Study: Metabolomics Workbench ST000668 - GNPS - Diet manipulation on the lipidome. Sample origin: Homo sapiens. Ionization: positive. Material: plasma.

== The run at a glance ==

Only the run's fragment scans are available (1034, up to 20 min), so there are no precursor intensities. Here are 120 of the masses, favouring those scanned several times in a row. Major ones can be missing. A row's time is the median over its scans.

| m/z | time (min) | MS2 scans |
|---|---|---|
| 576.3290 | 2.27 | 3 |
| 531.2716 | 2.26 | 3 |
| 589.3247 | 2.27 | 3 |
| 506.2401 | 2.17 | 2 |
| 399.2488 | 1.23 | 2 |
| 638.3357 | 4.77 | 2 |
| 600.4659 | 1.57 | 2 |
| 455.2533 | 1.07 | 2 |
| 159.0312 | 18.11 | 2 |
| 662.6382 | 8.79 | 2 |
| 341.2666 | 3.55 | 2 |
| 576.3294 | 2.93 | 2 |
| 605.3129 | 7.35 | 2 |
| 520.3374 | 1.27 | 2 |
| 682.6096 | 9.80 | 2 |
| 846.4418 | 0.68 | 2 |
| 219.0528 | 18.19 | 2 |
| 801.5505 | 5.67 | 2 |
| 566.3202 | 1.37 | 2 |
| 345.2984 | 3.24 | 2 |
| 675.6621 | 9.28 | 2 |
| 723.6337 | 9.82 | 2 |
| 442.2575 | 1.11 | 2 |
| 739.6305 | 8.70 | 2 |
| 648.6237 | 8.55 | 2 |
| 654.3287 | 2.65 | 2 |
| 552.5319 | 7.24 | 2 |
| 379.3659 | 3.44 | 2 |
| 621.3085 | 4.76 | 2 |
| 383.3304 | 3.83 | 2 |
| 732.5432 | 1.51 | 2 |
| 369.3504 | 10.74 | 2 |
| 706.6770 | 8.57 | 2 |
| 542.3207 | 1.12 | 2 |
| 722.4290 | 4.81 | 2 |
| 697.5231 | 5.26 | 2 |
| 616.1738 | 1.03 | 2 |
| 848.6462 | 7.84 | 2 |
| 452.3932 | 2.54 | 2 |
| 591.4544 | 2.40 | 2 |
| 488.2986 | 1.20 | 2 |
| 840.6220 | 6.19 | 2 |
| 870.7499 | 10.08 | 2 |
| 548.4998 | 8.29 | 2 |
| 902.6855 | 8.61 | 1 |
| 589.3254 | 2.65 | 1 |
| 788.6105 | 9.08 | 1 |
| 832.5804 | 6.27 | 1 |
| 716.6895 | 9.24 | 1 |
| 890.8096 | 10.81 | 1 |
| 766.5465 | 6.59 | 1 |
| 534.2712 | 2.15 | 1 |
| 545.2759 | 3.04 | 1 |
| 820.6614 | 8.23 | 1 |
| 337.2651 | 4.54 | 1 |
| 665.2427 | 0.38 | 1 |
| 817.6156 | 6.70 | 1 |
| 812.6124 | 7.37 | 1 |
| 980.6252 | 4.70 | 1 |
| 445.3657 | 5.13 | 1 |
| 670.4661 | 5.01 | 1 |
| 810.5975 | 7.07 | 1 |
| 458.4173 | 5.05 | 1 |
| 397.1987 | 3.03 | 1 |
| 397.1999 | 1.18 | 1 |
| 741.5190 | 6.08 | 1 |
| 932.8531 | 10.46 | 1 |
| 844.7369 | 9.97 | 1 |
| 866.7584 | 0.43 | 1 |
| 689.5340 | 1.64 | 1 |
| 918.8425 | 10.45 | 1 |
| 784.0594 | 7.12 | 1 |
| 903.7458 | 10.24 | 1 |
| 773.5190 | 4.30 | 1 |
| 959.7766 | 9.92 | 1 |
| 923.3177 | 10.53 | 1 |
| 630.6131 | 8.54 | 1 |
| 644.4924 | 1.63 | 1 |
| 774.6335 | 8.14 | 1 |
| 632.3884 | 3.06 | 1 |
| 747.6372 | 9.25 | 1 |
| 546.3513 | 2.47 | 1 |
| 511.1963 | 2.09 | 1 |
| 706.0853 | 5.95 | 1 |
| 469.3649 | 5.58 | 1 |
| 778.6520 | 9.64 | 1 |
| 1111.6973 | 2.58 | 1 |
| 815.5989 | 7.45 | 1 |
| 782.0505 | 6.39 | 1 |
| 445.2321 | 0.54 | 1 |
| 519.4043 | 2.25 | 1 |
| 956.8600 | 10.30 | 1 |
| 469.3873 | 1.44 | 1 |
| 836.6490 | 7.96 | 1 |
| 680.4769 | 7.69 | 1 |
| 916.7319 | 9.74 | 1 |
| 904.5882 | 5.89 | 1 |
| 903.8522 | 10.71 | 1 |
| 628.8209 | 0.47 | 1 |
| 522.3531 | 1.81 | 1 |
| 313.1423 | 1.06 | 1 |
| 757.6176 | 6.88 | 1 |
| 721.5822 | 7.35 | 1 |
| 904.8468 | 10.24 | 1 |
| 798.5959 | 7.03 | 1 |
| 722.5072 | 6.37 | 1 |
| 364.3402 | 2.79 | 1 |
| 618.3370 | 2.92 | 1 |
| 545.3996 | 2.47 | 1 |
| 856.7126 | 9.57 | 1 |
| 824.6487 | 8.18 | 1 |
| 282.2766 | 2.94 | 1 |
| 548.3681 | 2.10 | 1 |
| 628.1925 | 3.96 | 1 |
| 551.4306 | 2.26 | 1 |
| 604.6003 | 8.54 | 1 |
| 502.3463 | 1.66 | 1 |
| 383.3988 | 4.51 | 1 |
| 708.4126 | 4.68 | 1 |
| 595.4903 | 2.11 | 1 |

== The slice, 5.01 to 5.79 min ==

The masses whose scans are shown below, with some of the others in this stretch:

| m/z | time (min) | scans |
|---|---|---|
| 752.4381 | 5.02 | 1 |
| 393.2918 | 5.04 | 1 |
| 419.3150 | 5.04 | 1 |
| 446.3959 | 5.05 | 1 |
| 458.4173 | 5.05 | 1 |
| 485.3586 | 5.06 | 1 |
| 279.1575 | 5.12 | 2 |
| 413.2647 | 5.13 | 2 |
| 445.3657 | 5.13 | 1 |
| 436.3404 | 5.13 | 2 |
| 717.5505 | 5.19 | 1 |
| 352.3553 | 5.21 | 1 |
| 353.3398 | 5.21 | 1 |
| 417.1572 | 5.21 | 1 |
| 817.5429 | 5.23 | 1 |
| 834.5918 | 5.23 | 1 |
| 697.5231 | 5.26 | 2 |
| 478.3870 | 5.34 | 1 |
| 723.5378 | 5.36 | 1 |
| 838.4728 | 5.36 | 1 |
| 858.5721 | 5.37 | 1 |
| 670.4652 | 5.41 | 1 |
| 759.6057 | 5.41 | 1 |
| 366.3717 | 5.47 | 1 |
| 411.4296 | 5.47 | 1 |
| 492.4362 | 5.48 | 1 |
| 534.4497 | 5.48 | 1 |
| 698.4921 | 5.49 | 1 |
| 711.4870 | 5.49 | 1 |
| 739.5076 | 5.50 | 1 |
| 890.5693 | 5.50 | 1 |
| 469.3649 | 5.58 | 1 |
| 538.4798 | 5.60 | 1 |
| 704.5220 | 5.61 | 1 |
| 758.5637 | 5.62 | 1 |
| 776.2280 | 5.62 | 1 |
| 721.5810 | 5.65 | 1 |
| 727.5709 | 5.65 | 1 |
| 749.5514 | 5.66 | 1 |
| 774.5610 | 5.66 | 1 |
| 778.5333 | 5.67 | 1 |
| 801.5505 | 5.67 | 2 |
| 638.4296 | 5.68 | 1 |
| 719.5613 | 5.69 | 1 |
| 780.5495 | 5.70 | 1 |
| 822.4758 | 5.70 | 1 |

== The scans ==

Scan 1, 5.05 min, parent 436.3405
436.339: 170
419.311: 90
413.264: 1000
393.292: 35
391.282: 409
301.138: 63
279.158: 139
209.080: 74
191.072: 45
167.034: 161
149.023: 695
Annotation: Losses from the precursor: C2H7N to 391.282. C26H46NO4+; most likely C26H42O4 as [M+NH4]+. No structure assigned. A better scan would help confirm this. Confidence 0.80.

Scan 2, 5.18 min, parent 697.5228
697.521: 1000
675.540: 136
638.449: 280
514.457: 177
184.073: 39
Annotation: Lipid SM 32:1;O2 (C37H75N2O6P, [M+Na]+); chains and positions are not fixed. Confidence 0.95.

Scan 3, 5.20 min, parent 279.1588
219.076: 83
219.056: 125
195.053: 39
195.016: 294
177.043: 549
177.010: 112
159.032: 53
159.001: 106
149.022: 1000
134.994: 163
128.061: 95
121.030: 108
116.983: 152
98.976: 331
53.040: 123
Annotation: C16H23O4+; most likely C16H22O4 as [M+H]+. No structure assigned.

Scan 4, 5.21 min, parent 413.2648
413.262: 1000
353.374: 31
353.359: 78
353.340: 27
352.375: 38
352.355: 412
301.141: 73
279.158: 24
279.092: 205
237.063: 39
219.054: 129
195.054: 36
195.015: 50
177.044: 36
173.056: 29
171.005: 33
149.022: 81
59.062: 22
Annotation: Assigned product ions: 301.141 C16H22NaO4+, 173.056 C9H10NaO2+, 149.022 C8H5O3+. C24H38NaO4+; most likely C24H38O4 as [M+Na]+. No structure assigned.

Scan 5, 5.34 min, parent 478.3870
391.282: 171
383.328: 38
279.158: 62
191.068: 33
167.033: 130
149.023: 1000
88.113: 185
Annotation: Fragment formulas: 149.023 C8H5O3+, 88.113 C5H14N+. Ion formula probably C29H52NO4+. Confidence 0.83.

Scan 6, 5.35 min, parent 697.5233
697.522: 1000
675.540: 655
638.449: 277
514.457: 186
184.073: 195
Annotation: Losses from the precursor: C3H9N to 638.449. Ion formula C37H75N2NaO6P+; adduct and structure open. Confidence 0.97.

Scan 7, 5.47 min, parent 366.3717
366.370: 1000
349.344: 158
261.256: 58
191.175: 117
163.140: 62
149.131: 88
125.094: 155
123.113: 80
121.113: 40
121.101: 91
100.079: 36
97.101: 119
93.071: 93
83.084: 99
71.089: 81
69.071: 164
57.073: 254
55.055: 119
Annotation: Losses from the precursor: NH3 to 349.344. Peaks explained: 349.344 C24H45O+, 125.094 C8H13O+, 121.101 C9H13+, 97.101 C7H13+, 69.071 C5H9+, 55.055 C4H7+. Ion formula probably C24H48NO+.

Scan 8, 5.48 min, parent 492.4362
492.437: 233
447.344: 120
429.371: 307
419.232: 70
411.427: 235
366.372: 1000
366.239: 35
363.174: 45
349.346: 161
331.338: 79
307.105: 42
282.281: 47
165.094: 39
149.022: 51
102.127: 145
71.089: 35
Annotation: Small ions: 102.127 C6H16N+. Tentative formulas, best first: C31H58NO3+, score 0.33.

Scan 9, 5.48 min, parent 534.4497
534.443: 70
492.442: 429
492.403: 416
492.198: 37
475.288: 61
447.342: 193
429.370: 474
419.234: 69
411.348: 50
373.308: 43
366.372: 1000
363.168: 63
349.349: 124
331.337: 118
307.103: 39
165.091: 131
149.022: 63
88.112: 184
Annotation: Losses from the precursor: C2H2O to 492.442, C3H6 to 492.403. Peaks explained: 492.442 C31H58NO3+, 429.370 C29H49O2+, 366.372 C24H48NO+. Ion formula probably C33H60NO4+. Confidence 0.77.

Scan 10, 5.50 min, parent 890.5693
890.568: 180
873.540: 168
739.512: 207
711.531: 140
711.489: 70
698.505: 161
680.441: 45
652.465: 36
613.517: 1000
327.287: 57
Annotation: Assigned ions: 873.540 C46H82O13P+, 711.531 C41H76O7P+, 613.517 C40H69O4+, 327.287 C20H39O3+. [M+NH4]+ of PI 37:4, C46H81O13P (rule-based lipid annotation).

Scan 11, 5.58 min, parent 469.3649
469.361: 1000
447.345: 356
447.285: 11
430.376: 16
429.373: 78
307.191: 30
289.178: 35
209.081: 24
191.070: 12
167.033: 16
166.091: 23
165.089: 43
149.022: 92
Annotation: Ion formula probably C29H50NaO3+. A better scan would help confirm this.

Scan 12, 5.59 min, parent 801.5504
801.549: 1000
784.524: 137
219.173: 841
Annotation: Losses from the precursor: NH3 to 784.524. Assigned ions: 784.524 C48H70N3O6+, 219.173 C15H23O+. [M+NH4]+ of C48H69N3O6; best candidate, uncertain: Irganox 3114, CC(C)(C)c1cc(Cn2c(=O)n(Cc3cc(C(C)(C)C)c(O)c(C(C)(C)C)c3)c(=O)n(Cc3cc(C(C)(C)C)c(O)c(C(C)(C)C)c3)c2=O)cc(C(C)(C)C)c1O. Confidence 0.65. Likely class: Benzene and substituted derivatives.
Structure candidates for C48H69N3O6 [M+NH4]+, most likely first: Irganox 3114, CC(C)(C)c1cc(Cn2c(=O)n(Cc3cc(C(C)(C)C)c(O)c(C(C)(C)C)c3)c(=O)n(Cc3cc(C(C)(C)C)c(O)c(C(C)(C)C)c3)c2=O)cc(C(C)(C)C)c1O, p=0.65; something else, p=0.35

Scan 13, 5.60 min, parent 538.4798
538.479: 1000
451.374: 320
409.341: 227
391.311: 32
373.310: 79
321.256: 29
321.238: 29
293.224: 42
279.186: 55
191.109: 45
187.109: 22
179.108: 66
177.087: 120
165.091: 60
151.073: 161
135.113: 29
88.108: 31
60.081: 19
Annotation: Small ions: 60.081 C3H10N+.

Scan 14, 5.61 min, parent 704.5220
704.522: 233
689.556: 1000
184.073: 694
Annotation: PC 30:1, C38H74NO8P, [M+H]+; phosphatidylcholine by its class-specific fragments.

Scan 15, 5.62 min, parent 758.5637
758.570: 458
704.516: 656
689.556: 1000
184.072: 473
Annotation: Fragments: 704.516 C38H75NO8P+, 184.072 C5H15NO4P+. C42H81NO8P+; most likely C42H80NO8P as [M+H]+. No structure assigned. Confidence 0.78. Likely class: Glycerophospholipids.

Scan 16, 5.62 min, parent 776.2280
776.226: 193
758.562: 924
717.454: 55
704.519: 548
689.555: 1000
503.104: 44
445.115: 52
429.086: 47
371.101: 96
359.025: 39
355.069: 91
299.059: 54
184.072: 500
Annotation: Likely siloxane background ion. A better scan would help confirm this. Confidence 0.93.

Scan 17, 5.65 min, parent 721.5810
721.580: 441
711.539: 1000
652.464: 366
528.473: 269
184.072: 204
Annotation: Ion formula probably C39H82N2O7P+. A better scan would help confirm this. Much of the strong signal is not assigned to this ion.

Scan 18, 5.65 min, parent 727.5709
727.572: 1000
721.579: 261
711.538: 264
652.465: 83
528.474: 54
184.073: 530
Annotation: Assigned product ions: 711.538 C40H76N2O6P+, 528.474 C35H62NO2+, 184.073 C5H15NO4P+. Lipid: SM 36:3;O2 (C41H79N2O6P, [M+H]+).

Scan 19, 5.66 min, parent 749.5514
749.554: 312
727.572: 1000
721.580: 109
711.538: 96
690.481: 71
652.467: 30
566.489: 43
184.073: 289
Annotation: Appears at about the same time as scan 18, and together they fit one molecule, C41H79N2O6P, as [M+H]+ there and [M+Na]+ here. So this ion is probably C41H79N2NaO6P+.

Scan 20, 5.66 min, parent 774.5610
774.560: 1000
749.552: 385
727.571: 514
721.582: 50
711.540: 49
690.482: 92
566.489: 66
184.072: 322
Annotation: Peaks explained: 690.482 C40H69NO6P+, 566.489 C31H69NO5P+, 184.072 C5H15NO4P+. Ion formula probably C42H81NO9P+. Confidence 0.74. Likely class: Glycerophospholipids.

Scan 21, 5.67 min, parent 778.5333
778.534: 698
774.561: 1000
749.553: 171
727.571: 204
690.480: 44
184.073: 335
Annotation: Assigned ions: 690.480 C40H69NO6P+, 184.073 C5H15NO4P+. Ion formula C44H77NO8P+; adduct and structure open. Much of the strong signal is not assigned to this ion.

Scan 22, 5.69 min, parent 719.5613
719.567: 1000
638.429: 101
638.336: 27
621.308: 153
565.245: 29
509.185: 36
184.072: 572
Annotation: C39H80N2O7P+; most likely C39H79N2O7P as [M+H]+. No structure assigned. A better scan would help confirm this. Confidence 0.74.

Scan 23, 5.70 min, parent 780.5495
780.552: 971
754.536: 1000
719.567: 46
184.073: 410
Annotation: Fragment formulas: 754.536 C42H77NO8P+, 184.073 C5H15NO4P+. C44H79NO8P+; most likely C44H78NO8P as [M+H]+. No structure assigned. Confidence 0.95. Likely class: Glycerophospholipids.

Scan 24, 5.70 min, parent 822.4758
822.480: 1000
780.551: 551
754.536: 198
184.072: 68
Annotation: Comes out with scan 12, and the two masses fit one molecule, C48H69N3O6, as [M+NH4]+ there and [M+K]+ here. That would make the ion C48H69KN3O6+.

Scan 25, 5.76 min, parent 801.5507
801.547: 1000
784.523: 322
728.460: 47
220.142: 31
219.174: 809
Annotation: Losses from the precursor: NH3 to 784.523. Fragments: 784.523 C48H70N3O6+, 728.460 C44H62N3O6+, 219.174 C15H23O+. [M+NH4]+ of C48H69N3O6; best candidate, uncertain: Irganox 3114, CC(C)(C)c1cc(Cn2c(=O)n(Cc3cc(C(C)(C)C)c(O)c(C(C)(C)C)c3)c(=O)n(Cc3cc(C(C)(C)C)c(O)c(C(C)(C)C)c3)c2=O)cc(C(C)(C)C)c1O. Confidence 0.66. Likely class: Benzene and substituted derivatives.
Structure candidates for C48H69N3O6 [M+NH4]+, most likely first: Irganox 3114, CC(C)(C)c1cc(Cn2c(=O)n(Cc3cc(C(C)(C)C)c(O)c(C(C)(C)C)c3)c(=O)n(Cc3cc(C(C)(C)C)c(O)c(C(C)(C)C)c3)c2=O)cc(C(C)(C)C)c1O, p=0.66; something else, p=0.34

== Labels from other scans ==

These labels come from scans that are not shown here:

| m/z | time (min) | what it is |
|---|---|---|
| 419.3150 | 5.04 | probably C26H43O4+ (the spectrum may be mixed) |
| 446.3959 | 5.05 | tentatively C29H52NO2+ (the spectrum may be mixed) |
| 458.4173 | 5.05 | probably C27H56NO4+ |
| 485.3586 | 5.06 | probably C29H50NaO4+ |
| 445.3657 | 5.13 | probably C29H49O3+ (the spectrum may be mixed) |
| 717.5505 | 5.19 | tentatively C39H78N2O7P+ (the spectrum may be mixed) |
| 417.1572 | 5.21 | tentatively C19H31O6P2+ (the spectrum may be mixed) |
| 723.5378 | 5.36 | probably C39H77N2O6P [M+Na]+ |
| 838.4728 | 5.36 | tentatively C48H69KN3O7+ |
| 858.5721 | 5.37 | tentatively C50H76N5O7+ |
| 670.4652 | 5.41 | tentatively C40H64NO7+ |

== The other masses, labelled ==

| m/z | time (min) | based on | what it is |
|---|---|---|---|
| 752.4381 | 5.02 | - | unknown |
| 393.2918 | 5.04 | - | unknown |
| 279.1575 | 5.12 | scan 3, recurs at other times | probably C16H22O4 [M+H]+ (perhaps background, or a peak's tail) |
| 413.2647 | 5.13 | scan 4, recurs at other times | probably C24H38O4 [M+Na]+ (perhaps background, or a peak's tail) |
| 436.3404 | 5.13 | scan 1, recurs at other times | probably C26H42O4 [M+NH4]+ (perhaps background, or a peak's tail) |
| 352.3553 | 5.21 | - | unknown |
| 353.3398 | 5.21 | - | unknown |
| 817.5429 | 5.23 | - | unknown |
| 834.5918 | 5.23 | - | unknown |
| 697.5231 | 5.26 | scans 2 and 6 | SM 32:1;O2, C37H75N2O6P [M+Na]+ |
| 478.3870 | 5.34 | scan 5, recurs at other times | tentatively C29H52NO4+ (perhaps background, or a peak's tail) |
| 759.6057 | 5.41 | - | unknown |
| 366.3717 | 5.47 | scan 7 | tentatively C24H48NO+ |
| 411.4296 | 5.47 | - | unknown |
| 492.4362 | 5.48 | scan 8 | unknown |
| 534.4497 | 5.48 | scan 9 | tentatively C33H60NO4+ |
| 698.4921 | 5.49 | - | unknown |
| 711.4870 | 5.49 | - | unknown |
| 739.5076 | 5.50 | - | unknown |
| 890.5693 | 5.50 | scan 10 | PI 37:4, C46H81O13P [M+NH4]+ |
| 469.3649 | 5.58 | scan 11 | tentatively C29H50NaO3+ |
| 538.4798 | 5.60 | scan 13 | unknown |
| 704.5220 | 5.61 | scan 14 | PC 30:1, C38H74NO8P [M+H]+ |
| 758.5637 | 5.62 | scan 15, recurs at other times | probably C42H80NO8P [M+H]+ (perhaps background, or a peak's tail) |
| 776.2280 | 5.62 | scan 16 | probably a siloxane background ion |
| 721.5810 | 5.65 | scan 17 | tentatively C39H82N2O7P+ (the spectrum may be mixed) |
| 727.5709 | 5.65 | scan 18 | SM 36:3;O2, C41H79N2O6P [M+H]+ |
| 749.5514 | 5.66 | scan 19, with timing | probably [M+Na]+ of the molecule that gives 727.5709 (SM 36:3;O2) |
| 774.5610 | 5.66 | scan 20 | tentatively C42H81NO9P+ |
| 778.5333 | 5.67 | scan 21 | probably C44H77NO8P+ (the spectrum may be mixed) |
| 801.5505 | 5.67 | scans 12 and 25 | tentatively Irganox 3114, C48H69N3O6 [M+NH4]+, usually a lab contaminant |
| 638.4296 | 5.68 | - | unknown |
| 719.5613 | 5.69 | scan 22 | probably C39H79N2O7P [M+H]+ |
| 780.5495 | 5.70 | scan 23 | probably C44H78NO8P [M+H]+ |
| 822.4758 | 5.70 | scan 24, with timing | probably [M+K]+ of the molecule that gives 801.5505 (tentatively Irganox 3114), usually a lab contaminant |

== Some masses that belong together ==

- At 5.65 min, 2 masses probably come from one molecule, SM 36:3;O2 (C41H79N2O6P): 727.5709 [M+H]+ and 749.5514 [M+Na]+.
- At 5.67 min, 2 masses probably come from one molecule, tentatively Irganox 3114 (C48H69N3O6), usually a lab contaminant: 801.5505 [M+NH4]+ and 822.4758 [M+K]+.